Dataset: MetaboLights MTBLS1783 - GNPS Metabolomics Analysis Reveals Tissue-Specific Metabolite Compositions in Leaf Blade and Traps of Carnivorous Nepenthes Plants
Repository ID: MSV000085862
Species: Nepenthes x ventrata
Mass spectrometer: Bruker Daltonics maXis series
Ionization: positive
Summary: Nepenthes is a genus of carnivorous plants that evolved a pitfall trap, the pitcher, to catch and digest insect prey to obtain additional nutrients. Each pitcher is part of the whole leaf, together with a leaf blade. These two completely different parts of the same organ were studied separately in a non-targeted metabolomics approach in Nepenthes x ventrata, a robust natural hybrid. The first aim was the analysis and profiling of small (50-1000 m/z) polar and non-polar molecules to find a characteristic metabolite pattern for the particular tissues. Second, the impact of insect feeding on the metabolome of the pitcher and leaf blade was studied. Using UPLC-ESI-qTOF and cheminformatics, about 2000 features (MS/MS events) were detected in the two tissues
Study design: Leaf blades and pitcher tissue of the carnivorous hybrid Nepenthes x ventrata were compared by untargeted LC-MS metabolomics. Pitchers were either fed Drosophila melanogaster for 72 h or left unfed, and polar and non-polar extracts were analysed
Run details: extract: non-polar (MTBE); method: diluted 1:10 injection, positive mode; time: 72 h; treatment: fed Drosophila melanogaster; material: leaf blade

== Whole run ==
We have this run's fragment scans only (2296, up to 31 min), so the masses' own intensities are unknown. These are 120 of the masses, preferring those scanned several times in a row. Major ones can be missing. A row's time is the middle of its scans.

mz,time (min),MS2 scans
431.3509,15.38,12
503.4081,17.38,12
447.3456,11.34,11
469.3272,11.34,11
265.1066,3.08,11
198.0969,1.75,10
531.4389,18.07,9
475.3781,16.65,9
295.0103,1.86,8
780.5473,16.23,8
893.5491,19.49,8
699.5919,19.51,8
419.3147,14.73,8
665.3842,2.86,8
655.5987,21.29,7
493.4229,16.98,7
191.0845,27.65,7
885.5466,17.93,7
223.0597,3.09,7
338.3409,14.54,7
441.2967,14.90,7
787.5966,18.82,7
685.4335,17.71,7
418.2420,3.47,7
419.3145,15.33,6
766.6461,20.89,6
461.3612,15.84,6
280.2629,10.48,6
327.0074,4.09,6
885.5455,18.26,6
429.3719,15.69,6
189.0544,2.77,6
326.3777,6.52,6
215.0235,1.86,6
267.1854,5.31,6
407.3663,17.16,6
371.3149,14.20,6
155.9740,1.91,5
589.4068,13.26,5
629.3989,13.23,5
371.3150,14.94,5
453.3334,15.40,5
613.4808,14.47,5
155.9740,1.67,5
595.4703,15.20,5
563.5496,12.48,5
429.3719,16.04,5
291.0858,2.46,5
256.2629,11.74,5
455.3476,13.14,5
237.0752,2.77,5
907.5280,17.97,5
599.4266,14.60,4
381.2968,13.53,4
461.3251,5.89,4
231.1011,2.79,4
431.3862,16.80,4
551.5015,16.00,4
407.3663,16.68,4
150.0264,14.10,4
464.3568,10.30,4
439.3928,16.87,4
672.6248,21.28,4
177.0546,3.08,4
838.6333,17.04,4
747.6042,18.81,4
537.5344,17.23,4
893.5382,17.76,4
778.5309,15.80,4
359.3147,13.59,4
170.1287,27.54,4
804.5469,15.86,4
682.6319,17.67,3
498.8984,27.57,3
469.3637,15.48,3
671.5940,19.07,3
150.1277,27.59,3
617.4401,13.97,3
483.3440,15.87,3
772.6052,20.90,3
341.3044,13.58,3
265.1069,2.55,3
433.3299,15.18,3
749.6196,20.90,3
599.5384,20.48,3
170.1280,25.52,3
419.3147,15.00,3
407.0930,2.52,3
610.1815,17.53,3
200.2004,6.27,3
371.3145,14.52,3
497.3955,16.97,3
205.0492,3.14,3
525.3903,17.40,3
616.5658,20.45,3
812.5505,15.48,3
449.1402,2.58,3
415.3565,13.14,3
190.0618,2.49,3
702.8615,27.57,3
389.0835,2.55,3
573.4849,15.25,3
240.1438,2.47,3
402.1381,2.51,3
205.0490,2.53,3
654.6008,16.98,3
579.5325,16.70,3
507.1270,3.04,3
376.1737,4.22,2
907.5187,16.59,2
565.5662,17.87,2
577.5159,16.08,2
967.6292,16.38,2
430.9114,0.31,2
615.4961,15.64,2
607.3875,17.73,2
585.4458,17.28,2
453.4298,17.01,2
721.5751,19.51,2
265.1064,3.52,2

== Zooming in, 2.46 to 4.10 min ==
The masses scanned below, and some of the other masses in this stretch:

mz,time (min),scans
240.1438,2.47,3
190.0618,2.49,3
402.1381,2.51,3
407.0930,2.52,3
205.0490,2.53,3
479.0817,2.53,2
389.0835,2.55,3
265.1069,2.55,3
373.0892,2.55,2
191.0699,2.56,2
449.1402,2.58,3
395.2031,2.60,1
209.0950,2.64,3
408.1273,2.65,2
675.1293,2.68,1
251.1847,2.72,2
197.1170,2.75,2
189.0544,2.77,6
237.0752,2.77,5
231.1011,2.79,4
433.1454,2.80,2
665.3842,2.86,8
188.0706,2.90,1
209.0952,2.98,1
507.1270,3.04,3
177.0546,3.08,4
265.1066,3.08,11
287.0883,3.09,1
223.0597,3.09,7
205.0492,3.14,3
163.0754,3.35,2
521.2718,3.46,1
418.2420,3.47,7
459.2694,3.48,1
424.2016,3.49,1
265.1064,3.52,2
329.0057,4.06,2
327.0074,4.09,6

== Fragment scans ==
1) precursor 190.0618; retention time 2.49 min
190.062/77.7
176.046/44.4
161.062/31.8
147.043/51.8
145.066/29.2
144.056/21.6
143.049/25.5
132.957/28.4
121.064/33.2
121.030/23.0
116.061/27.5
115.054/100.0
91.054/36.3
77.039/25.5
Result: Formula candidates: C7H13NO3P+, score 0.42. Mass differences fit CH2O2 to 144.056, C2H2O3 to 116.061. Low-mass fragments fit 115.054 C9H7+, 91.054 C7H7+, 77.039 C6H5+. Often a marker: 91.054 (benzyl or tropylium); isomers are possible.

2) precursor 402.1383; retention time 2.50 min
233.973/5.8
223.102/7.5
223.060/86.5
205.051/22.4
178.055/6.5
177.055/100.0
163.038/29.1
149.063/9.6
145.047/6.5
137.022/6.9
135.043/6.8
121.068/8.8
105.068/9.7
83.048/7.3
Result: Tentative composition C17H24NO10+.
Annotated peaks: m/z 223.060 C11H11O5+ (loss of C6H13NO5); m/z 177.055 C10H9O3+; m/z 163.038 C9H7O3+; m/z 137.022 C7H5O3+; m/z 135.043 C8H7O2+; m/z 83.048 C5H7O+

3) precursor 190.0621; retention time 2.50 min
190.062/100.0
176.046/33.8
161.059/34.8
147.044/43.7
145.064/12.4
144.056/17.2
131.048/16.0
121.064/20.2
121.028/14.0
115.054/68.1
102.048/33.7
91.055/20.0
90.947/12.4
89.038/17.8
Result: Formula candidates: C7H13NO3P+, score 0.50. The first would be C7H12NO3P as [M+H]+. Under C7H13NO3P+: assigned ions: 176.046 C6H11NO3P+, 91.055 C7H7+, 89.038 C7H5+.

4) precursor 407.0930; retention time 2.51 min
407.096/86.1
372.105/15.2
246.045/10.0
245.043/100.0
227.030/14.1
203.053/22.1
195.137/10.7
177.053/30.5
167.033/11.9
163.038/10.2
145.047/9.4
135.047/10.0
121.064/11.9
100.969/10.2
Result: Tentative composition C17H20NaO10+. This scan alone may not settle the call.
Annotated peaks: m/z 407.096 C17H20NaO10+ precursor; m/z 227.030 C11H8NaO4+ (loss of C6H12O6); m/z 203.053 C6H12NaO6+; m/z 177.053 C10H9O3+; m/z 167.033 C8H7O4+; m/z 163.038 C9H7O3+; m/z 145.047 C4H10NaO4+; m/z 121.064 C8H9O+

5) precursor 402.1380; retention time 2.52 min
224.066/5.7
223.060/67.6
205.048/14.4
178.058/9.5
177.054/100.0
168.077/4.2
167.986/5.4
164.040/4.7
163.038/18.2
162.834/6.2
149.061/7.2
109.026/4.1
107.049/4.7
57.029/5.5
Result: C17H24NO10+; most likely C17H20O10 as [M+NH4]+. No structure assigned.
Annotated peaks: m/z 223.060 C11H11O5+ (loss of C6H13NO5); m/z 177.054 C10H9O3+; m/z 163.038 C9H7O3+; m/z 149.061 C9H9O2+; m/z 107.049 C7H7O+

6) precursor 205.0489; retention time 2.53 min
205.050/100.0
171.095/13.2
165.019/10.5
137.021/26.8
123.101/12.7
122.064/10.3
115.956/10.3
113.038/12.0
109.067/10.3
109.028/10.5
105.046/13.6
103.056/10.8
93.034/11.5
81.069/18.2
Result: Tentative composition C11H9O4+.

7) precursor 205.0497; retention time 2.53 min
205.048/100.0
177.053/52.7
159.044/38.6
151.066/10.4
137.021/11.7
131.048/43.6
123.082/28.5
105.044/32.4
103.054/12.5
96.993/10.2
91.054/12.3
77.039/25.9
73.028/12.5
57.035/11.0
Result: The ion is C11H9O4+.

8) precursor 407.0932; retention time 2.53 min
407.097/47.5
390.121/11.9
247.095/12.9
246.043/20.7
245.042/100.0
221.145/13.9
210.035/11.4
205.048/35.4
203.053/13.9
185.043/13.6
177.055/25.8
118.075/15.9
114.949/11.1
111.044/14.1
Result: Appears at about the same time as scan 5, and the two masses fit one molecule, C17H20O10, as [M+NH4]+ there and [M+Na]+ here. So this ion is probably C17H20NaO10+.
Annotated peaks: m/z 407.097 C17H20NaO10+ precursor; m/z 247.095 C14H15O4+ (loss of C3H5NaO6); m/z 245.042 C11H10NaO5+ (loss of C6H10O5); m/z 205.048 C11H9O4+; m/z 185.043 C6H10NaO5+; m/z 177.055 C10H9O3+; m/z 111.044 C6H7O2+

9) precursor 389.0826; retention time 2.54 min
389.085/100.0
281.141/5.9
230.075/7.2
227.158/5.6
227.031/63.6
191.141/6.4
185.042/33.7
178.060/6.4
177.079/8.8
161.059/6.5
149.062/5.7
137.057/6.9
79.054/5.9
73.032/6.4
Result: C17H18NaO9+; most likely C17H18O9 as [M+Na]+. No structure assigned. This scan alone may not settle the call.
Structure candidates for C17H18O9 [M+Na]+, most likely first: Psoralenoside, O=C(O)C=Cc1cc2ccoc2cc1OC1OC(CO)C(O)C(O)C1O 0.13; O=C(O)c1cc(OC2OC(CO)C(O)C(O)C2O)c2ccccc2c1O 0.11; Isopsoralenoside, O=C(O)C=Cc1ccc2occc2c1OC1OC(CO)C(O)C(O)C1O 0.04; not listed 0.72
Annotated peaks: m/z 389.085 C17H18NaO9+ precursor; m/z 227.031 C11H8NaO4+ (loss of C6H10O5); m/z 185.042 C6H10NaO5+; m/z 161.059 C10H9O2+; m/z 137.057 C6H10NaO2+; m/z 79.054 C6H7+

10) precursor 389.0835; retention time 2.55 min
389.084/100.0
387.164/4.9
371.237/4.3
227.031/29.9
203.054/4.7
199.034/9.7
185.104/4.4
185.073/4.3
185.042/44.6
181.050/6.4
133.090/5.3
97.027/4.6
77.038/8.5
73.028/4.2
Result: C17H18NaO9+; most likely C17H18O9 as [M+Na]+. No structure assigned.
Structure candidates for C17H18O9 [M+Na]+, most likely first: O=C(O)c1cc(OC2OC(CO)C(O)C(O)C2O)c2ccccc2c1O 0.12; Psoralenoside, O=C(O)C=Cc1cc2ccoc2cc1OC1OC(CO)C(O)C(O)C1O 0.09; Isopsoralenoside, O=C(O)C=Cc1ccc2occc2c1OC1OC(CO)C(O)C(O)C1O 0.03; not listed 0.76
Annotated peaks: m/z 389.084 C17H18NaO9+ precursor; m/z 227.031 C11H8NaO4+ (loss of C6H10O5); m/z 203.054 C8H11O6+ (loss of C9H7NaO3); m/z 185.042 C6H10NaO5+; m/z 181.050 C9H9O4+; m/z 97.027 C5H5O2+; m/z 77.038 C6H5+; m/z 73.028 C3H5O2+

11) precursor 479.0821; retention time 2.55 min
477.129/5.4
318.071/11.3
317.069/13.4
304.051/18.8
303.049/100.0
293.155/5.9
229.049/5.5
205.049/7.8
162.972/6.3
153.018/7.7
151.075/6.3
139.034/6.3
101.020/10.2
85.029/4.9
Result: [M+H]+ of C21H18O13; a weak lead is Quercetin-3-O-glucuronide, O=C(O)C1OC(Oc2c(-c3ccc(O)c(O)c3)oc3cc(O)cc(O)c3c2=O)C(O)C(O)C1O or something close to it. Class: Flavonoids.
Structure candidates for C21H18O13 [M+H]+, most likely first: Quercetin-3-O-glucuronide, O=C(O)C1OC(Oc2c(-c3ccc(O)c(O)c3)oc3cc(O)cc(O)c3c2=O)C(O)C(O)C1O 0.26; Quercetin 7-glucuronide, O=C(O)C1OC(Oc2cc(O)c3c(=O)c(O)c(-c4ccc(O)c(O)c4)oc3c2)C(O)C(O)C1O 0.06; not listed 0.68
Annotated peaks: m/z 318.071 C16H14O7+•; m/z 303.049 C15H11O7+ (loss of C6H8O6); m/z 229.049 C13H9O4+; m/z 205.049 C11H9O4+; m/z 153.018 C7H5O4+; m/z 151.075 C9H11O2+

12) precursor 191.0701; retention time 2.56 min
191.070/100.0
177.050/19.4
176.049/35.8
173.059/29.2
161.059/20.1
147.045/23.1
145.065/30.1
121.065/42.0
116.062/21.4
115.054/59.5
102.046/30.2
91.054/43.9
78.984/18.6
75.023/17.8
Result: C11H11O3+; most likely C11H10O3 as [M+H]+. No structure assigned.
Annotated peaks: m/z 191.070 C11H11O3+ precursor; m/z 173.059 C11H9O2+ (loss of H2O); m/z 161.059 C10H9O2+ (loss of CH2O); m/z 145.065 C10H9O+ (loss of CH2O2); m/z 121.065 C8H9O+ (loss of C3H2O2); m/z 116.062 C9H8+•; m/z 115.054 C9H7+ (loss of C2H4O3); m/z 102.046 C8H6+•; m/z 91.054 C7H7+ (loss of C4H4O3)

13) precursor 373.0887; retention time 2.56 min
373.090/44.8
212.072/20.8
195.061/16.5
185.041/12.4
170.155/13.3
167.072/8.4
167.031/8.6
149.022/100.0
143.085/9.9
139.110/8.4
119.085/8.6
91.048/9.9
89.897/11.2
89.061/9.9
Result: Tentative composition C17H18NaO8+. This scan alone may not settle the call.
Annotated peaks: m/z 373.090 C17H18NaO8+ precursor; m/z 195.061 C8H12NaO4+ (loss of C9H6O4); m/z 185.041 C6H10NaO5+ (loss of C11H8O3); m/z 167.031 C6H8NaO4+; m/z 149.022 C8H5O3+; m/z 143.085 C11H11+; m/z 139.110 C9H15O+; m/z 119.085 C9H11+

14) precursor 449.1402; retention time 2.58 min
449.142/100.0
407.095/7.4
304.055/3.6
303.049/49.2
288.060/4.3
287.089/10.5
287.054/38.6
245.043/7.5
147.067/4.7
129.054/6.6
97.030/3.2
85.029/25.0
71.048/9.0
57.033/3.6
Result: Tentative composition C20H26NaO10+.
Annotated peaks: m/z 449.142 C20H26NaO10+ precursor; m/z 407.095 C17H20NaO10+ (loss of C3H6); m/z 287.089 C14H16NaO5+ (loss of C6H10O5); m/z 287.054 C13H12NaO6+ (loss of C7H14O4); m/z 129.054 C6H9O3+; m/z 85.029 C4H5O2+; m/z 71.048 C4H7O+; m/z 57.033 C3H5O+

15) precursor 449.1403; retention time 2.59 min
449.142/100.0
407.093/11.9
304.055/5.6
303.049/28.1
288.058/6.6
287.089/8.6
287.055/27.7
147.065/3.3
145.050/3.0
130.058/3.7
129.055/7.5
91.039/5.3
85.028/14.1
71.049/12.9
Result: Tentative composition C20H26NaO10+.
Annotated peaks: m/z 449.142 C20H26NaO10+ precursor; m/z 407.093 C17H20NaO10+ (loss of C3H6); m/z 303.049 C13H12NaO7+ (loss of C7H14O3); m/z 287.089 C14H16NaO5+ (loss of C6H10O5); m/z 147.065 C6H11O4+; m/z 145.050 C6H9O4+; m/z 129.055 C6H9O3+; m/z 91.039 C3H7O3+; m/z 85.028 C4H5O2+; m/z 71.049 C4H7O+

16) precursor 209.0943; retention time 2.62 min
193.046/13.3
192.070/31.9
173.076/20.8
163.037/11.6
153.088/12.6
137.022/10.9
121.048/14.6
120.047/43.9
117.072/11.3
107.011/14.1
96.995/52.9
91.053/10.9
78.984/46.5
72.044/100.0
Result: Tentative composition C7H17N2O3S+. This scan alone may not settle the call.
Annotated peaks: m/z 120.047 C4H10NOS+ (loss of C3H7NO2); m/z 96.995 CH5O3S+ (loss of C6H12N2); m/z 78.984 CH3O2S+ (loss of C6H14N2O); m/z 72.044 C3H6NO+ (loss of C4H11NO2S)

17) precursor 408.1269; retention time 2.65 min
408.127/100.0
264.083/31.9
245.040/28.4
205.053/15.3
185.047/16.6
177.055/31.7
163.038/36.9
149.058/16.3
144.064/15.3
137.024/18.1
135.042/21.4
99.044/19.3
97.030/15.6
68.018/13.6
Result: No annotation.

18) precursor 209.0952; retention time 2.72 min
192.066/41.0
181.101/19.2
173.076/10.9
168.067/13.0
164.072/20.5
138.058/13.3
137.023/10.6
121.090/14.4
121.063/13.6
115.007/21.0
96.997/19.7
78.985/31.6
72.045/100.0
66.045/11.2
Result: The ion is C7H17N2O3S+. This scan alone may not settle the call.

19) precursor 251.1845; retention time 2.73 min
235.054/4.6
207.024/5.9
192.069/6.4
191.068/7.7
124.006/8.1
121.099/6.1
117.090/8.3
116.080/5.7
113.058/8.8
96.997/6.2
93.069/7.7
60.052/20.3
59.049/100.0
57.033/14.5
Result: Tentatively Tetrapropylene glycol, CC(O)COC(C)COC(C)COC(C)CO (C12H26O5, [M+H]+). Class: Organooxygen compounds. This scan alone may not settle the call.
Structure candidates for C12H26O5 [M+H]+, most likely first: Tetrapropylene glycol, CC(O)COC(C)COC(C)COC(C)CO 0.62; CC(O)COC(C)COCC(C)OCC(C)O 0.03; not listed 0.35
Annotated peaks: m/z 117.090 C6H13O2+ (loss of C6H14O3); m/z 93.069 C7H9+; m/z 59.049 C3H7O+ (loss of C9H20O4); m/z 57.033 C3H5O+

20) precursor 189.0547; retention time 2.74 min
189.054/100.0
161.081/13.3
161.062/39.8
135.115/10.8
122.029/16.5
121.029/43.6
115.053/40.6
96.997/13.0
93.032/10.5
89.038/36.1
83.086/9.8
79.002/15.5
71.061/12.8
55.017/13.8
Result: The ion is C11H9O3+. May be an in-source fragment.

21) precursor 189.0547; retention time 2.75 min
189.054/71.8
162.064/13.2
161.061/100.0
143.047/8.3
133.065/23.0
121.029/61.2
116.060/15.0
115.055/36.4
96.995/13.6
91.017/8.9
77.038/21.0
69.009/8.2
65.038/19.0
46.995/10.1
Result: C11H9O3+; most likely C11H8O3 as [M+H]+. No structure assigned. This scan alone may not settle the call.
Structure candidates for C11H8O3 [M+H]+, most likely first: Isoplumbagin, CC1=CC(=O)c2cccc(O)c2C1=O 0.11; Plumbagin, CC1=CC(=O)c2c(O)cccc2C1=O 0.06; 6-hydroxy-2-methyl-1,4-naphthoquinone, CC1=CC(=O)c2cc(O)ccc2C1=O 0.03; not listed 0.80
Annotated peaks: m/z 189.054 C11H9O3+ precursor; m/z 133.065 C9H9O+ (loss of C2O2); m/z 121.029 C7H5O2+ (loss of C4H4O); m/z 115.055 C9H7+ (loss of C2H2O3); m/z 77.038 C6H5+ (loss of C5H4O3); m/z 65.038 C5H5+ (loss of C6H4O3)

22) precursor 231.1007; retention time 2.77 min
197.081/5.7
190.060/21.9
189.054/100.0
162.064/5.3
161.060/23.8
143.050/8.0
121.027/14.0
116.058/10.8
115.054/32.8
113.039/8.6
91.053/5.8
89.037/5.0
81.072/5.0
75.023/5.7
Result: C14H15O3+; most likely C14H14O3 as [M+H]+. No structure assigned. Class: Naphthalenes.
Structure candidates for C14H14O3 [M+H]+, most likely first: 2-methyl-5-propan-2-yloxynaphthalene-1,4-dione, CC1=CC(=O)c2c(OC(C)C)cccc2C1=O 0.35; not listed 0.65
Annotated peaks: m/z 189.054 C11H9O3+ (loss of C3H6); m/z 161.060 C10H9O2+ (loss of C4H6O); m/z 143.050 C10H7O+ (loss of C4H8O2); m/z 121.027 C7H5O2+ (loss of C7H10O); m/z 115.054 C9H7+ (loss of C5H8O3); m/z 113.039 C9H5+ (loss of C5H10O3); m/z 91.053 C7H7+ (loss of C7H8O3)

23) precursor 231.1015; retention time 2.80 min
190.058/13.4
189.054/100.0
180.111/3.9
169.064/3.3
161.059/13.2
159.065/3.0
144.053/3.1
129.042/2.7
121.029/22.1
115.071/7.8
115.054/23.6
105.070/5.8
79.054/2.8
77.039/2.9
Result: C14H15O3+; most likely C14H14O3 as [M+H]+. No structure assigned. Class: Naphthalenes.
Structure candidates for C14H14O3 [M+H]+, most likely first: 2-methyl-5-propan-2-yloxynaphthalene-1,4-dione, CC1=CC(=O)c2c(OC(C)C)cccc2C1=O 0.35; not listed 0.65
Annotated peaks: m/z 189.054 C11H9O3+ (loss of C3H6); m/z 161.059 C10H9O2+ (loss of C4H6O); m/z 121.029 C7H5O2+ (loss of C7H10O); m/z 115.054 C9H7+ (loss of C5H8O3); m/z 105.070 C8H9+ (loss of C6H6O3)

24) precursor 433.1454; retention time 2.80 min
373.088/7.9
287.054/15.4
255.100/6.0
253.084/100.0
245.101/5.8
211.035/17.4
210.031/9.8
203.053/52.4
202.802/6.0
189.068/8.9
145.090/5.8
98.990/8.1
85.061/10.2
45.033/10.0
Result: C20H26NaO9+; most likely C20H26O9 as [M+Na]+. No structure assigned.
Annotated peaks: m/z 373.088 C17H18NaO8+ (loss of C3H8O); m/z 253.084 C14H14NaO3+ (loss of C6H12O6); m/z 211.035 C11H8NaO3+; m/z 203.053 C6H12NaO6+; m/z 45.033 C2H5O+

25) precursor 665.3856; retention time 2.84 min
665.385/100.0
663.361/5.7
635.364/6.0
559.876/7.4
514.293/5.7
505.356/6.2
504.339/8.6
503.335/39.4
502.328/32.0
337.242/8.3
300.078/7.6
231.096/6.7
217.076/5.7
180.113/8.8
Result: Mass differences fit C6H10O5 to 503.335.

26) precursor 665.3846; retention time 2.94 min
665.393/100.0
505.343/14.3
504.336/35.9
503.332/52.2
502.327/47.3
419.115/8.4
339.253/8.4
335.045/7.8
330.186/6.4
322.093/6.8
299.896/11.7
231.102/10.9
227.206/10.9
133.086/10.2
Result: Mass differences fit C6H10O5 to 503.332. Low-mass fragments fit 133.086 C6H13O3+. Often a marker: 133.086 (polyethylene glycol unit); isomers are possible.

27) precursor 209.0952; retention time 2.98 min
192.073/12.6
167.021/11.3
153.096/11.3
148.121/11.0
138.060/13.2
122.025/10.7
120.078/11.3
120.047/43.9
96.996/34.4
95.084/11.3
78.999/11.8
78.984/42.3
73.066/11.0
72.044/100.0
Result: C7H17N2O3S+; most likely C7H16N2O3S as [M+H]+. No structure assigned. This scan alone may not settle the call.
Annotated peaks: m/z 120.047 C4H10NOS+ (loss of C3H7NO2); m/z 96.996 CH5O3S+ (loss of C6H12N2); m/z 78.984 CH3O2S+ (loss of C6H14N2O); m/z 73.066 C4H9O+ (loss of C3H8N2O2S); m/z 72.044 C3H6NO+ (loss of C4H11NO2S)

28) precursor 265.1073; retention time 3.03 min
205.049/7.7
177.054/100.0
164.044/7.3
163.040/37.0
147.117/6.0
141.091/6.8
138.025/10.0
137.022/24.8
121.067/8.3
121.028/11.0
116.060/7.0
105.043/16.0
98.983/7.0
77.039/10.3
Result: Tentative composition C14H17O5+. This scan alone may not settle the call.
Annotated peaks: m/z 205.049 C11H9O4+ (loss of C3H8O); m/z 177.054 C10H9O3+ (loss of C4H8O2); m/z 147.117 C11H15+ (loss of C3H2O5); m/z 141.091 C8H13O2+ (loss of C6H4O3); m/z 137.022 C7H5O3+ (loss of C7H12O2); m/z 121.028 C7H5O2+ (loss of C7H12O3); m/z 77.039 C6H5+ (loss of C8H12O5)

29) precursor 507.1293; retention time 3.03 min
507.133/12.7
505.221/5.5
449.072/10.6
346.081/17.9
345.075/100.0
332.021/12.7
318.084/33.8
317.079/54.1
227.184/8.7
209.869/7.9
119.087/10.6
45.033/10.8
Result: Mass differences fit C6H10O5 to 345.075. Low-mass fragments fit 45.033 C2H5O+.

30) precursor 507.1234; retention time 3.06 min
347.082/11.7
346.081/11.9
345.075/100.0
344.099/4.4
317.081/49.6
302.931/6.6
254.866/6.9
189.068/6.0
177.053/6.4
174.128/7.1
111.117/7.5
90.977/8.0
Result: Low-mass fragments fit 174.128 C12H16N+, 111.117 C8H15+.

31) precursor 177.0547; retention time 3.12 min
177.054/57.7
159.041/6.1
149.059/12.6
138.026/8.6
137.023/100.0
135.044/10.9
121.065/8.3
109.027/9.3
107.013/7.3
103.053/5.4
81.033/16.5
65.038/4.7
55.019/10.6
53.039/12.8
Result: The ion is C10H9O3+.
Annotated peaks: m/z 177.054 C10H9O3+ precursor; m/z 149.059 C9H9O2+ (loss of CO); m/z 137.023 C7H5O3+ (loss of C3H4); m/z 135.044 C8H7O2+ (loss of C2H2O); m/z 121.065 C8H9O+ (loss of C2O2); m/z 109.027 C6H5O2+ (loss of C4H4O); m/z 103.053 C8H7+ (loss of C2H2O3); m/z 81.033 C5H5O+ (loss of C5H4O2); m/z 65.038 C5H5+ (loss of C5H4O3); m/z 55.019 C3H3O+ (loss of C7H6O2); m/z 53.039 C4H5+ (loss of C6H4O3)

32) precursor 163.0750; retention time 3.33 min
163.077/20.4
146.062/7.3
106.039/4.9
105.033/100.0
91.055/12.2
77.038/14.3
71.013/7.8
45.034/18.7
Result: The ion is C10H11O2+.
Annotated peaks: m/z 163.077 C10H11O2+ precursor; m/z 105.033 C7H5O+ (loss of C3H6O); m/z 91.055 C7H7+ (loss of C3H4O2); m/z 77.038 C6H5+ (loss of C4H6O2); m/z 71.013 C3H3O2+ (loss of C7H8); m/z 45.034 C2H5O+ (loss of C8H6O)

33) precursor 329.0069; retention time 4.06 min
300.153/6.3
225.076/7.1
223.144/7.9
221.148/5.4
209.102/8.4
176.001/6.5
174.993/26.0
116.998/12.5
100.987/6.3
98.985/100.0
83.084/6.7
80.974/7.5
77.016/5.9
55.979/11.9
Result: Formula candidates: C5H15KN4O6PS+, score 0.09.

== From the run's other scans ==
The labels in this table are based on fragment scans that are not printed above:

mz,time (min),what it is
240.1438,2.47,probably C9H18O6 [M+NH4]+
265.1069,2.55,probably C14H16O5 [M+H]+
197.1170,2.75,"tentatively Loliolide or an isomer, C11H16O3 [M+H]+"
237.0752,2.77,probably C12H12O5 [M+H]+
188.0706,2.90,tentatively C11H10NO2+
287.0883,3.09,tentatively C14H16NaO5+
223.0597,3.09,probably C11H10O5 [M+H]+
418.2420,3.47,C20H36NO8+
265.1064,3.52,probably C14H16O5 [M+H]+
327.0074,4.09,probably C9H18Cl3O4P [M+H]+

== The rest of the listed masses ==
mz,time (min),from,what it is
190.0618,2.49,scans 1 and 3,not assigned
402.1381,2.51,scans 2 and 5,probably C17H20O10 [M+NH4]+
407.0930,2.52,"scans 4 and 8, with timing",probably [M+Na]+ of the molecule that gives 402.1381 (C17H20O10)
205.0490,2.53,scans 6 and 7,tentatively C11H9O4+
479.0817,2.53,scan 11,"tentatively Quercetin-3-O-glucuronide or an isomer, C21H18O13 [M+H]+"
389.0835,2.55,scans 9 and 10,probably C17H18O9 [M+Na]+
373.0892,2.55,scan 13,tentatively C17H18NaO8+
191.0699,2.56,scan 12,probably C11H10O3 [M+H]+
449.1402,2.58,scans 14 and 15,tentatively C20H26NaO10+
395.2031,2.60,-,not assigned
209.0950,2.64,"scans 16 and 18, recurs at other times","tentatively C7H17N2O3S+ (perhaps background, or a peak's tail)"
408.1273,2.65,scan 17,not assigned
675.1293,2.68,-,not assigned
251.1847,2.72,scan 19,"tentatively Tetrapropylene glycol, C12H26O5 [M+H]+, usually a lab contaminant"
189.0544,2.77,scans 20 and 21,probably C11H8O3 [M+H]+
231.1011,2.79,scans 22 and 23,probably C14H14O3 [M+H]+
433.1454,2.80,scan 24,probably C20H26O9 [M+Na]+
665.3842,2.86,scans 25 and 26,not assigned
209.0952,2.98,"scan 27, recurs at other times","probably C7H16N2O3S [M+H]+ (perhaps background, or a peak's tail)"
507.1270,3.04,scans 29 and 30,not assigned
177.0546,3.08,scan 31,C10H9O3+
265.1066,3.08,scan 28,tentatively C14H17O5+
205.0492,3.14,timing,probably [M+H-H2O]+ of the molecule that gives 223.0597 (C11H10O5)
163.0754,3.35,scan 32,C10H11O2+
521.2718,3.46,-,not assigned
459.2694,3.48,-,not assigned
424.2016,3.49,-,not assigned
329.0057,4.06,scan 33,not assigned

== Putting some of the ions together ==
- At 2.51 min, 2 masses probably come from one molecule, C17H20O10: 402.1381 [M+NH4]+ and 407.0930 [M+Na]+.
- At 3.09 min, 2 masses probably come from one molecule, C11H10O5: 223.0597 [M+H]+ and 205.0492 [M+H-H2O]+.